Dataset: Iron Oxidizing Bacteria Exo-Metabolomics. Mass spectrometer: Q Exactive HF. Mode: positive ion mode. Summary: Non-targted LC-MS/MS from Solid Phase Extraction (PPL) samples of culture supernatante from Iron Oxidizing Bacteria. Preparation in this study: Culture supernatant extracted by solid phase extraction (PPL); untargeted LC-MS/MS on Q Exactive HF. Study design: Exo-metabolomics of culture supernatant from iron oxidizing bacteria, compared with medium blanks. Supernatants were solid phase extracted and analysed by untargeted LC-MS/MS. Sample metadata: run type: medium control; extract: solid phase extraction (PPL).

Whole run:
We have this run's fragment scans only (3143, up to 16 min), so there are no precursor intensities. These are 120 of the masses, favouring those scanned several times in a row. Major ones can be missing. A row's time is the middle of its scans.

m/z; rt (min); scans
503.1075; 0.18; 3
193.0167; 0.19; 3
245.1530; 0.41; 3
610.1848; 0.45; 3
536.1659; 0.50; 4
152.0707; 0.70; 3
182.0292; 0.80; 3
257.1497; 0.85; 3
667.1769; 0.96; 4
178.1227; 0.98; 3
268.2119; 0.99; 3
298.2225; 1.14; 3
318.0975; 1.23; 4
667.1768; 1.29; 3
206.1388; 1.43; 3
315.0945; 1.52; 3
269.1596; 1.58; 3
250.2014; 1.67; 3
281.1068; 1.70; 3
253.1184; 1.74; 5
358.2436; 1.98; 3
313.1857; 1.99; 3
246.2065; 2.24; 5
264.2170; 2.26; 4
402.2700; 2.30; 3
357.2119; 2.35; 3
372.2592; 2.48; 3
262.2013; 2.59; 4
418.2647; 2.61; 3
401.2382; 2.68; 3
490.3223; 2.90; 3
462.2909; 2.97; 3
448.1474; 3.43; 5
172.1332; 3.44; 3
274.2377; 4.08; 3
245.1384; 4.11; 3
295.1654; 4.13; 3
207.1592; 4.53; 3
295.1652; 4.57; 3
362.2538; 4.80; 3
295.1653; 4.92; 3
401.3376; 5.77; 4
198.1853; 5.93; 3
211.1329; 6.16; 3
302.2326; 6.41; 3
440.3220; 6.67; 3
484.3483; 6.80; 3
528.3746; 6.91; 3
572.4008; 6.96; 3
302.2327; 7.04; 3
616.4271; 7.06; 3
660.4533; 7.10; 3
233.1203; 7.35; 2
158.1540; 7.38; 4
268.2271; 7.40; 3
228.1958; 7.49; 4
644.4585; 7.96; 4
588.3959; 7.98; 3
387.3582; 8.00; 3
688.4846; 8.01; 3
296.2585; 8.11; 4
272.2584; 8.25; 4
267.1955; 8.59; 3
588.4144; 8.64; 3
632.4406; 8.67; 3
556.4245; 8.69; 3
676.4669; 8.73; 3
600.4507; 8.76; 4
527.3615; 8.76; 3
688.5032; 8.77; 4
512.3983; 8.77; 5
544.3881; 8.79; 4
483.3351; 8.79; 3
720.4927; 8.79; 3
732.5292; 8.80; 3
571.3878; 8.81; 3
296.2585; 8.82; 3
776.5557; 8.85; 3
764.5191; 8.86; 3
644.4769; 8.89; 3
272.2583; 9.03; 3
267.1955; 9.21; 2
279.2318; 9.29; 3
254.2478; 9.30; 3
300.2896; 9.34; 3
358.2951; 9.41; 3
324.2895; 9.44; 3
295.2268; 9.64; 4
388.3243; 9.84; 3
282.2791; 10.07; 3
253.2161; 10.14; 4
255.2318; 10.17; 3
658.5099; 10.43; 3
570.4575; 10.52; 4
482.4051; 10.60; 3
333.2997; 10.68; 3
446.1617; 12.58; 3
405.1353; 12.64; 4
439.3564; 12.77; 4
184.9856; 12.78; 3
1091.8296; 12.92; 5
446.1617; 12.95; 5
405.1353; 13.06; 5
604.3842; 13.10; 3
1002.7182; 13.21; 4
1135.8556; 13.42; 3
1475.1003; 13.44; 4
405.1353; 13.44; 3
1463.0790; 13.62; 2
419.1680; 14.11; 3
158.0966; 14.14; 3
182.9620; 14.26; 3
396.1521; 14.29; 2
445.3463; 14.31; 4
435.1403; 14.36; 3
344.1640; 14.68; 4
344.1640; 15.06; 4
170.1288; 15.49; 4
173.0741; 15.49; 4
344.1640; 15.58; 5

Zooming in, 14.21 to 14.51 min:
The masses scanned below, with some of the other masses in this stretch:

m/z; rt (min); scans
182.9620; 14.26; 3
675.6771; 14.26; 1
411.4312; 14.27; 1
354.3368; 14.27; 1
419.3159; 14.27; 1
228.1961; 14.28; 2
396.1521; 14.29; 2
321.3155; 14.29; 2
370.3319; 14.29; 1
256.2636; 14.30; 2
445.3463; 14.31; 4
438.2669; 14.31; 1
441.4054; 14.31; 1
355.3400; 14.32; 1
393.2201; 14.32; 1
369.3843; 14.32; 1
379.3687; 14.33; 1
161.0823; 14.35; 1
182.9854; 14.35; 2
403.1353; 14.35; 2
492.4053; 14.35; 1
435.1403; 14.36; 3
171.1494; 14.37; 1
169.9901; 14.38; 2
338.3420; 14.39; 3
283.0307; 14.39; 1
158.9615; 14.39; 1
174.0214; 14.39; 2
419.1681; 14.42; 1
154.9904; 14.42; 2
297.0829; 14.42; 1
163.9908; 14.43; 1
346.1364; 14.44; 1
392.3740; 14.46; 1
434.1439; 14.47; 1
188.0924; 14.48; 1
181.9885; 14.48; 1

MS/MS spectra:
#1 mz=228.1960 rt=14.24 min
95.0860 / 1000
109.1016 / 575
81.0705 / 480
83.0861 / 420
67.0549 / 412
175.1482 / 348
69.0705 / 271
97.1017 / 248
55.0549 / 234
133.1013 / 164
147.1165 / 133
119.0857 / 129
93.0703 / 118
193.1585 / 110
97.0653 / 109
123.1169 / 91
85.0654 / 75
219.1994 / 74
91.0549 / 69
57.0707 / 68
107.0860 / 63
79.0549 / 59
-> Ion formula C13H26NO2+; adduct and structure open. Confidence 1.00. Likely class: Fatty Acyls.
Peaks:
55.0549 C4H7+
57.0707 C4H9+
67.0549 C5H7+
69.0705 C5H9+
79.0549 C6H7+
81.0705 C6H9+
83.0861 C6H11+
85.0654 C5H9O+
91.0549 C7H7+
93.0703 C7H9+
95.0860 C7H11+
97.0653 C6H9O+
97.1017 C7H13+
107.0860 C8H11+
109.1016 C8H13+
119.0857 C9H11+
123.1169 C9H15+
133.1013 C10H13+
147.1165 C11H15+
175.1482 C13H19+ loss of 2 H2O + NH3
193.1585 C13H21O+ loss of H2O + NH3

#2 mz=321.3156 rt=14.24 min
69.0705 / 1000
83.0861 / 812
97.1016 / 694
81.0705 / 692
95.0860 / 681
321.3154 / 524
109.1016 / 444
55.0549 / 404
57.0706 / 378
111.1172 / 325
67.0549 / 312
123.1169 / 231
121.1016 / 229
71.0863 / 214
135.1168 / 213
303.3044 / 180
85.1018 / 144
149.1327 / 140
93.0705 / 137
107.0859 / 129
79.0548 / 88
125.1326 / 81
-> Ion formula C22H41O+; adduct and structure open. Confidence 1.00. Likely class: Fatty Acyls. Possibly formed in the source.
Peaks:
55.0549 C4H7+
57.0706 C4H9+
67.0549 C5H7+
69.0705 C5H9+
71.0863 C5H11+
79.0548 C6H7+
81.0705 C6H9+
83.0861 C6H11+
85.1018 C6H13+
93.0705 C7H9+
95.0860 C7H11+
97.1016 C7H13+
107.0859 C8H11+
109.1016 C8H13+
111.1172 C8H15+
121.1016 C9H13+
123.1169 C9H15+
125.1326 C9H17+
135.1168 C10H15+
149.1327 C11H17+
321.3154 C22H41O+ (precursor)

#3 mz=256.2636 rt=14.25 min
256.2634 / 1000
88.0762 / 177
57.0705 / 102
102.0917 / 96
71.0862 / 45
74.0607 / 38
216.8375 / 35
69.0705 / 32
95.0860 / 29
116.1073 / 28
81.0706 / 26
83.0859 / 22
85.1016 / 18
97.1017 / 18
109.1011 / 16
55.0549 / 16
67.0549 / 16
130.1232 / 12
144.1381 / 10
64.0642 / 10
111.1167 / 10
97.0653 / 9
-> [M+H]+, C16H33NO, CCCCCCCCCCCCCCCC(N)=O, Palmitamide [level 2] Shorthand FA 16:0 amide. Chain, branch and double-bond positions are not determined. Belongs to Lipids and lipid-like molecules > Fatty Acyls.
Peaks:
55.0549 C4H7+
57.0705 C4H9+
67.0549 C5H7+
69.0705 C5H9+
71.0862 C5H11+
74.0607 C3H8NO+
81.0706 C6H9+
83.0859 C6H11+
85.1016 C6H13+
88.0762 C4H10NO+
95.0860 C7H11+
97.0653 C6H9O+
97.1017 C7H13+
102.0917 C5H12NO+
116.1073 C6H14NO+
130.1232 C7H16NO+
256.2634 C16H34NO+ (precursor)

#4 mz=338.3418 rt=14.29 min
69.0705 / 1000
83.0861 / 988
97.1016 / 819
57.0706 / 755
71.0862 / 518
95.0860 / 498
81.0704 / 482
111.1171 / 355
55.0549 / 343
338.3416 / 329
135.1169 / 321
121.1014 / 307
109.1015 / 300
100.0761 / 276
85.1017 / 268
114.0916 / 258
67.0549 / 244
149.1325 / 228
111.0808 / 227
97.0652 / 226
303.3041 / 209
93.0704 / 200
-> Ion formula C22H44NO+; adduct and structure open. Confidence 1.00. Likely class: Fatty Acyls. Possibly formed in the source.
Peaks:
55.0549 C4H7+
57.0706 C4H9+
67.0549 C5H7+
69.0705 C5H9+
71.0862 C5H11+
81.0704 C6H9+
83.0861 C6H11+
85.1017 C6H13+
93.0704 C7H9+
95.0860 C7H11+
97.0652 C6H9O+
97.1016 C7H13+
100.0761 C5H10NO+
109.1015 C8H13+
111.0808 C7H11O+
111.1171 C8H15+
114.0916 C6H12NO+
121.1014 C9H13+
135.1169 C10H15+
149.1325 C11H17+
338.3416 C22H44NO+ (precursor)

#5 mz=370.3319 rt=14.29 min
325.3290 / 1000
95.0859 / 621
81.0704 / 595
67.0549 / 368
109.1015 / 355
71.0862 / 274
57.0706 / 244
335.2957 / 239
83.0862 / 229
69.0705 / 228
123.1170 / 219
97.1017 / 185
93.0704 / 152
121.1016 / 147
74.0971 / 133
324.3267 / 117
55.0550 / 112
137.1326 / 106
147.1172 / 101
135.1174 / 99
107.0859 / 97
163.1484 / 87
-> C22H44NO3+; most likely C22H43NO3 as [M+H]+. No structure assigned. Confidence 0.77.
Peaks:
55.0550 C4H7+
57.0706 C4H9+
67.0549 C5H7+
69.0705 C5H9+
71.0862 C5H11+
74.0971 C4H12N+
81.0704 C6H9+
83.0862 C6H11+
93.0704 C7H9+
95.0859 C7H11+
97.1017 C7H13+
107.0859 C8H11+
109.1015 C8H13+
121.1016 C9H13+
123.1170 C9H15+
135.1174 C10H15+
137.1326 C10H17+
147.1172 C11H15+
163.1484 C12H19+
324.3267 C21H42NO+ loss of CH2O2
335.2957 C22H39O2+ loss of H2O + NH3

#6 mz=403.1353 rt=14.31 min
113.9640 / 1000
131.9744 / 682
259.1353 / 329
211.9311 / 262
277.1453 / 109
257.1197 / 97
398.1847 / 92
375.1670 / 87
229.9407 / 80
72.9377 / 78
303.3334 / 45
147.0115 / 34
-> Probably not a sample metabolite as such: iron adduct ion, FeC16H31N2O4S+. Confidence 0.83.

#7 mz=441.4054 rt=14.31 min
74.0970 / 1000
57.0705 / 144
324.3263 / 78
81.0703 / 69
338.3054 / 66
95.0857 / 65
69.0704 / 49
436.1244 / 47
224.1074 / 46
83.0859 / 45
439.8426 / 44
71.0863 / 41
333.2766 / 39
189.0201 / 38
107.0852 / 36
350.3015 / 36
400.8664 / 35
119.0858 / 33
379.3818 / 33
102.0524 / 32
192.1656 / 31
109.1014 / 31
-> Formula candidates: C26H53N2O3+ 0.67. The first would be C26H52N2O3 as [M+H]+. Under C26H53N2O3+: fragments: 324.3263 C21H42NO+, 95.0857 C7H11+, 83.0859 C6H11+, 81.0703 C6H9+, 74.0970 C4H12N+, 71.0863 C5H11+, 69.0704 C5H9+, 57.0705 C4H9+. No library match.

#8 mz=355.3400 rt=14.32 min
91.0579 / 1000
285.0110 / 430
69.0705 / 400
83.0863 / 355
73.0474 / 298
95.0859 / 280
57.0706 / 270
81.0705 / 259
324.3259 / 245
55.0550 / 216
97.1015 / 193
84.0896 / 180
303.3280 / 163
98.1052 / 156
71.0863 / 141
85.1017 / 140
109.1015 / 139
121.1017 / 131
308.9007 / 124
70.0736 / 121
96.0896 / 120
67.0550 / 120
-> Ion formula C22H44NO2+; adduct and structure open. The selected precursor is its M+1 isotope peak.

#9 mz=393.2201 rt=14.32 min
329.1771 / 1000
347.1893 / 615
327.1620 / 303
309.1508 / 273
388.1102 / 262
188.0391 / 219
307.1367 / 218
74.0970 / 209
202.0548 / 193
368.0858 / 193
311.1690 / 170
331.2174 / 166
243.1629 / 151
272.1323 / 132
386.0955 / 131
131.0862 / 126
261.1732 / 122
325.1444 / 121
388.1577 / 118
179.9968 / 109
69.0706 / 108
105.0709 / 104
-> Small ions: 131.0862 C10H11+, 74.0970 C4H12N+, 69.0706 C5H9+. No confident formula. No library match.

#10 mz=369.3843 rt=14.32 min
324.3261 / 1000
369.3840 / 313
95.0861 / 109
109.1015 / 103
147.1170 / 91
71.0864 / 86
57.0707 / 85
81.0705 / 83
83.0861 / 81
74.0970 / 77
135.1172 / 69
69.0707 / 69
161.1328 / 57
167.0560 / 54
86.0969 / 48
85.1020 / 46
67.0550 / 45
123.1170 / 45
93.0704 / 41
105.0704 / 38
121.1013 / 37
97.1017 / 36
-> C23H49N2O+; most likely C23H48N2O as [M+H]+. No structure assigned.

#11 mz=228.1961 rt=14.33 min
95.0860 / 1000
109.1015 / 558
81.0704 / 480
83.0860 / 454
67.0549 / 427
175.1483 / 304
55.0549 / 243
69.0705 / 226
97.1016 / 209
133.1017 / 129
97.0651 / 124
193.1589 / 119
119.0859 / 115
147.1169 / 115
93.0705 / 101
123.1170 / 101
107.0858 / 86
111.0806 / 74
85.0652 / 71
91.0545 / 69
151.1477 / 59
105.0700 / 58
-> Ion formula C13H26NO2+; adduct and structure open. Confidence 1.00. Likely class: Fatty Acyls.
Peaks:
55.0549 C4H7+
67.0549 C5H7+
69.0705 C5H9+
81.0704 C6H9+
83.0860 C6H11+
85.0652 C5H9O+
91.0545 C7H7+
93.0705 C7H9+
95.0860 C7H11+
97.0651 C6H9O+
97.1016 C7H13+
105.0700 C8H9+
107.0858 C8H11+
109.1015 C8H13+
111.0806 C7H11O+
119.0859 C9H11+
123.1170 C9H15+
133.1017 C10H13+
147.1169 C11H15+
151.1477 C11H19+ loss of C2H7NO2
175.1483 C13H19+ loss of 2 H2O + NH3
193.1589 C13H21O+ loss of H2O + NH3

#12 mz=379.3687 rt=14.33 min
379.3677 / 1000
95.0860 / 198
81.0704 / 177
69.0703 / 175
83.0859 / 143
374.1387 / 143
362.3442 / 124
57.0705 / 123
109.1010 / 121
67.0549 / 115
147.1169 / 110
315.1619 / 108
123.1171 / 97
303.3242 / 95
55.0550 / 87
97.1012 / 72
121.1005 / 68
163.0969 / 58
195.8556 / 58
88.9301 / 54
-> Ion formula C24H47N2O+; adduct and structure open. Confidence 0.98.
Peaks:
55.0550 C4H7+
57.0705 C4H9+
67.0549 C5H7+
69.0703 C5H9+
81.0704 C6H9+
83.0859 C6H11+
95.0860 C7H11+
97.1012 C7H13+
109.1010 C8H13+
123.1171 C9H15+
147.1169 C11H15+
379.3677 C24H47N2O+ (precursor)

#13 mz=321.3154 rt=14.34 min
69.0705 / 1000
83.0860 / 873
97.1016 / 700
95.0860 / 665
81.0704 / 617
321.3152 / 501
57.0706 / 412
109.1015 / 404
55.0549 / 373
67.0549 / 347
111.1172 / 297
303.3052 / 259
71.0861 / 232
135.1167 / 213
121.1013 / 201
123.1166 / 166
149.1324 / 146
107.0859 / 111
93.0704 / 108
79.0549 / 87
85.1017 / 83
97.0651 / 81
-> Ion formula C22H41O+; adduct and structure open. Confidence 1.00. Likely class: Fatty Acyls.
Peaks:
55.0549 C4H7+
57.0706 C4H9+
67.0549 C5H7+
69.0705 C5H9+
71.0861 C5H11+
79.0549 C6H7+
81.0704 C6H9+
83.0860 C6H11+
85.1017 C6H13+
93.0704 C7H9+
95.0860 C7H11+
97.0651 C6H9O+
97.1016 C7H13+
107.0859 C8H11+
109.1015 C8H13+
111.1172 C8H15+
121.1013 C9H13+
123.1166 C9H15+
135.1167 C10H15+
149.1324 C11H17+
303.3052 C22H39+ loss of H2O
321.3152 C22H41O+ (precursor)

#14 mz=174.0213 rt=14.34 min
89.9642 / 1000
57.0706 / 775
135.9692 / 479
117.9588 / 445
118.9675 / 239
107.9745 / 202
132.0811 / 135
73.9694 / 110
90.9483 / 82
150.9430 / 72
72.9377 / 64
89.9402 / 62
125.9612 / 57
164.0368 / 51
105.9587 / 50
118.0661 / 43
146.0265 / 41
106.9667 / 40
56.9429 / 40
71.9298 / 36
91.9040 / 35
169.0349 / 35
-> Reads as inorganic or metal-containing ion. Confidence 0.80.

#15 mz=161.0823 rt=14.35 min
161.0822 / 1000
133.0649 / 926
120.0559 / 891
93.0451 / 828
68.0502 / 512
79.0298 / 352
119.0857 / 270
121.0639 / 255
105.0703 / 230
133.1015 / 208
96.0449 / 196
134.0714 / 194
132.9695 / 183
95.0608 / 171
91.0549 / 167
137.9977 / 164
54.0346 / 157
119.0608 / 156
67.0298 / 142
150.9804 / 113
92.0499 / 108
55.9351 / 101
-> Ion formula C8H9N4+; adduct and structure open. Confidence 1.00.
Peaks:
54.0346 C3H4N+
67.0298 C3H3N2+ loss of C5H6N2
68.0502 C4H6N+ loss of C4H3N3
79.0298 C4H3N2+ loss of C4H6N2
92.0499 C6H6N+ loss of C2H3N3
93.0451 C5H5N2+ loss of C3H4N2
95.0608 C5H7N2+ loss of C3H2N2
119.0608 C7H7N2+ loss of CH2N2
120.0559 C6H6N3+ loss of C2H3N
121.0639 C6H7N3+•
133.0649 C7H7N3+•
134.0714 C7H8N3+ loss of HCN
161.0822 C8H9N4+ (precursor)

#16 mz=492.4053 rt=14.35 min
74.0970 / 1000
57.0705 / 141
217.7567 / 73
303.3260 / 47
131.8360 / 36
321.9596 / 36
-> Formula candidates: C30H54NO4+ 0.63. The first would be C30H53NO4 as [M+H]+. Under C30H54NO4+: peaks explained: 74.0970 C4H12N+, 57.0705 C4H9+. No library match.

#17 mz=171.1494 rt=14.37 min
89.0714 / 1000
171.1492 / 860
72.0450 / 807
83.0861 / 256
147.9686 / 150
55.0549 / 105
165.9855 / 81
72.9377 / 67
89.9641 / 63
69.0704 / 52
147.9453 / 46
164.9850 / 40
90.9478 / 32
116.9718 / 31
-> C9H19N2O+; most likely C9H18N2O as [M+H]+. No structure assigned. Confidence 0.96.
Candidates for C9H18N2O [M+H]+, with the chance of each:
0.48 3-Cyclohexyl-1,1-dimethylurea, CN(C)C(=O)NC1CCCCC1
0.52 not listed
Peaks:
55.0549 C4H7+
69.0704 C5H9+
72.0450 C3H6NO+ loss of C6H13N
83.0861 C6H11+ loss of C3H8N2O
89.0714 C3H9N2O+ loss of C6H10
171.1492 C9H19N2O+ (precursor)

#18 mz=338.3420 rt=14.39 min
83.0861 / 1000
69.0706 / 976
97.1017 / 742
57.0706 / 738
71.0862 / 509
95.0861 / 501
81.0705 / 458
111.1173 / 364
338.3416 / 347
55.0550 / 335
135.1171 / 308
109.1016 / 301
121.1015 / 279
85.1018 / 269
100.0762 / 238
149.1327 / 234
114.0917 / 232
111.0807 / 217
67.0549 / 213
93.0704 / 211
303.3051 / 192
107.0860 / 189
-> C22H44NO+; most likely C22H43NO as [M+H]+. No structure assigned. Confidence 0.93. Likely class: Fatty Acyls.
Peaks:
55.0550 C4H7+
57.0706 C4H9+
67.0549 C5H7+
69.0706 C5H9+
71.0862 C5H11+
81.0705 C6H9+
83.0861 C6H11+
85.1018 C6H13+
93.0704 C7H9+
95.0861 C7H11+
97.1017 C7H13+
100.0762 C5H10NO+
107.0860 C8H11+
109.1016 C8H13+
111.0807 C7H11O+
111.1173 C8H15+
114.0917 C6H12NO+
121.1015 C9H13+
135.1171 C10H15+
149.1327 C11H17+
303.3051 C22H39+ loss of H2O + NH3
338.3416 C22H44NO+ (precursor)

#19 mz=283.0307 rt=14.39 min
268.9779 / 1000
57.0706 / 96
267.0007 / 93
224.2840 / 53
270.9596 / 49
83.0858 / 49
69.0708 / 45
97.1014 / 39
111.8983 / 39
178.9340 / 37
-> Reads as inorganic or metal-containing ion. Confidence 0.80.

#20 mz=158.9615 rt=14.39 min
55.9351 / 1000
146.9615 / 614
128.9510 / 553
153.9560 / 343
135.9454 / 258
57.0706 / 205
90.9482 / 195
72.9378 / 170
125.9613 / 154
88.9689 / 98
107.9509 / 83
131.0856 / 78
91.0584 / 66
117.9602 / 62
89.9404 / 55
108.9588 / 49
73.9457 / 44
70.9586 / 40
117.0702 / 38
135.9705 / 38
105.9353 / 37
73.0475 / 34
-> Reads as salt cluster ion. Confidence 0.80.

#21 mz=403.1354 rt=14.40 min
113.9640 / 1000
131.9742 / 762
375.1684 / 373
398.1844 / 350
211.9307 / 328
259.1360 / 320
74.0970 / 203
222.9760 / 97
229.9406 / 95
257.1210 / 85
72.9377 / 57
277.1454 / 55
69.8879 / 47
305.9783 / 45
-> Probably not a sample metabolite as such: iron adduct ion, FeC16H31N2O4S+. Confidence 0.83.

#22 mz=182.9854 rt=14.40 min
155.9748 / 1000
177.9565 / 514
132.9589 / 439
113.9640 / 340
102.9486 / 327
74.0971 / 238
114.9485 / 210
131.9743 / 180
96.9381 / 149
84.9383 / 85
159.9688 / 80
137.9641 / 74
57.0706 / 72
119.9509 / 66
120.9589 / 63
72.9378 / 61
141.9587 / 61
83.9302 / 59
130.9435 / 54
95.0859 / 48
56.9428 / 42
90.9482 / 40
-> Reads as inorganic or metal-containing ion. Confidence 0.80.

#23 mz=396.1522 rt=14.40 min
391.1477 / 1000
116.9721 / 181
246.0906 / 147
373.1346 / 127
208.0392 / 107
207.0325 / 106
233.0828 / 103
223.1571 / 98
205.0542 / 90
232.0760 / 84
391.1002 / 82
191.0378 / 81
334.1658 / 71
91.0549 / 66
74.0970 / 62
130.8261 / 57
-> Small ions: 91.0549 C7H7+, 74.0970 C4H12N+. No confident formula. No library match.

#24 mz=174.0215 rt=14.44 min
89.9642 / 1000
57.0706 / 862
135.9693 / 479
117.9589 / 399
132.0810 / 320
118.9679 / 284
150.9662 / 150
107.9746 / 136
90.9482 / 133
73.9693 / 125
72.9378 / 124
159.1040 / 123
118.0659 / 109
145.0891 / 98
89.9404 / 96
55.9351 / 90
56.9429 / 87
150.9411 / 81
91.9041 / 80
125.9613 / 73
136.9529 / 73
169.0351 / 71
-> Reads as inorganic or metal-containing ion. Confidence 0.80.

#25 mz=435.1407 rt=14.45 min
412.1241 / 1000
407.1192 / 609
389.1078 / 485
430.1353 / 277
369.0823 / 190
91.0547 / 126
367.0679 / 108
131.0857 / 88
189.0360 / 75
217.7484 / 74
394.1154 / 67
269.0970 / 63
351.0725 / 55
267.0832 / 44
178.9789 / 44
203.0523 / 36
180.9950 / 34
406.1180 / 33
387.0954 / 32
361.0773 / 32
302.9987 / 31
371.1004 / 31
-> Small ions: 131.0857 C10H11+, 91.0547 C7H7+. No confident formula. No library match.

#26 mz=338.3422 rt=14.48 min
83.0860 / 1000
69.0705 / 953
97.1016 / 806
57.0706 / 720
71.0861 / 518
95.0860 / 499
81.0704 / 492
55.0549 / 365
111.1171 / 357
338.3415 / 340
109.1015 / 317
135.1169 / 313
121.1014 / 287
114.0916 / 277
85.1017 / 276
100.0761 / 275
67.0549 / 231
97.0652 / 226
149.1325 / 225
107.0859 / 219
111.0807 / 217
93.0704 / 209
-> C22H44NO+; most likely C22H43NO as [M+H]+. No structure assigned. Confidence 0.94. Likely class: Fatty Acyls.
Peaks:
55.0549 C4H7+
57.0706 C4H9+
67.0549 C5H7+
69.0705 C5H9+
71.0861 C5H11+
81.0704 C6H9+
83.0860 C6H11+
85.1017 C6H13+
93.0704 C7H9+
95.0860 C7H11+
97.0652 C6H9O+
97.1016 C7H13+
100.0761 C5H10NO+
107.0859 C8H11+
109.1015 C8H13+
111.0807 C7H11O+
111.1171 C8H15+
114.0916 C6H12NO+
121.1014 C9H13+
135.1169 C10H15+
149.1325 C11H17+
338.3415 C22H44NO+ (precursor)

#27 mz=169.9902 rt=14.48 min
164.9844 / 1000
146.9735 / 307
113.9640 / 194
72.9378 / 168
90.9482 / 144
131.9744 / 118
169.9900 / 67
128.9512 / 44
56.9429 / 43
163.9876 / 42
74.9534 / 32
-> Reads as inorganic or metal-containing ion. Confidence 0.80.

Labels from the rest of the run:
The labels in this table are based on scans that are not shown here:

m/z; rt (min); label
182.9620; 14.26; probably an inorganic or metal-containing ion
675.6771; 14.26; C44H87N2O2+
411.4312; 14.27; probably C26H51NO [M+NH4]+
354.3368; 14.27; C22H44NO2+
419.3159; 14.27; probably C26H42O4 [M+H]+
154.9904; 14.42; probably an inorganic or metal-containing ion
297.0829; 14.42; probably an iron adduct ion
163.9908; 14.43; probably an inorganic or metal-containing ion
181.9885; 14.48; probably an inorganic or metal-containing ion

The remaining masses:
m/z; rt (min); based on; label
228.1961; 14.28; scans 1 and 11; C13H26NO2+
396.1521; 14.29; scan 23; unassigned
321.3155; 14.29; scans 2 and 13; C22H41O+
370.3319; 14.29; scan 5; probably C22H43NO3 [M+H]+
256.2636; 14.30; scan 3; putatively Palmitamide or an isomer, C16H33NO [M+H]+, usually a lab contaminant
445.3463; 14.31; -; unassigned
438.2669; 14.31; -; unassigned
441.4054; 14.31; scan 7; unassigned
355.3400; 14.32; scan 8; perhaps an isotope peak of C22H44NO2+
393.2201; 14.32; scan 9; unassigned
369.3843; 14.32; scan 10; probably C23H48N2O [M+H]+
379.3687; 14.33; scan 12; C24H47N2O+
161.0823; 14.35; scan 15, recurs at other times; C8H9N4+ (perhaps background, or a peak's tail)
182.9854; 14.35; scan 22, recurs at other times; probably an inorganic or metal-containing ion (perhaps background, or a peak's tail)
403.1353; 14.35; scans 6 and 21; probably an iron adduct ion
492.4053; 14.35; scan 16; unassigned
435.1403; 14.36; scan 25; unassigned
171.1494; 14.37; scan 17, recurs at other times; probably C9H18N2O [M+H]+ (perhaps background, or a peak's tail)
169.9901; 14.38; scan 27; probably an inorganic or metal-containing ion
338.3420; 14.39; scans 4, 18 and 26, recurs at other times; probably C22H43NO [M+H]+ (perhaps background, or a peak's tail)
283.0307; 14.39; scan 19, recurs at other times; probably an inorganic or metal-containing ion (perhaps background, or a peak's tail)
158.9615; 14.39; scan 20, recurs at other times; probably a salt cluster ion (perhaps background, or a peak's tail)
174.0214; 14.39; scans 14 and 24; probably an inorganic or metal-containing ion
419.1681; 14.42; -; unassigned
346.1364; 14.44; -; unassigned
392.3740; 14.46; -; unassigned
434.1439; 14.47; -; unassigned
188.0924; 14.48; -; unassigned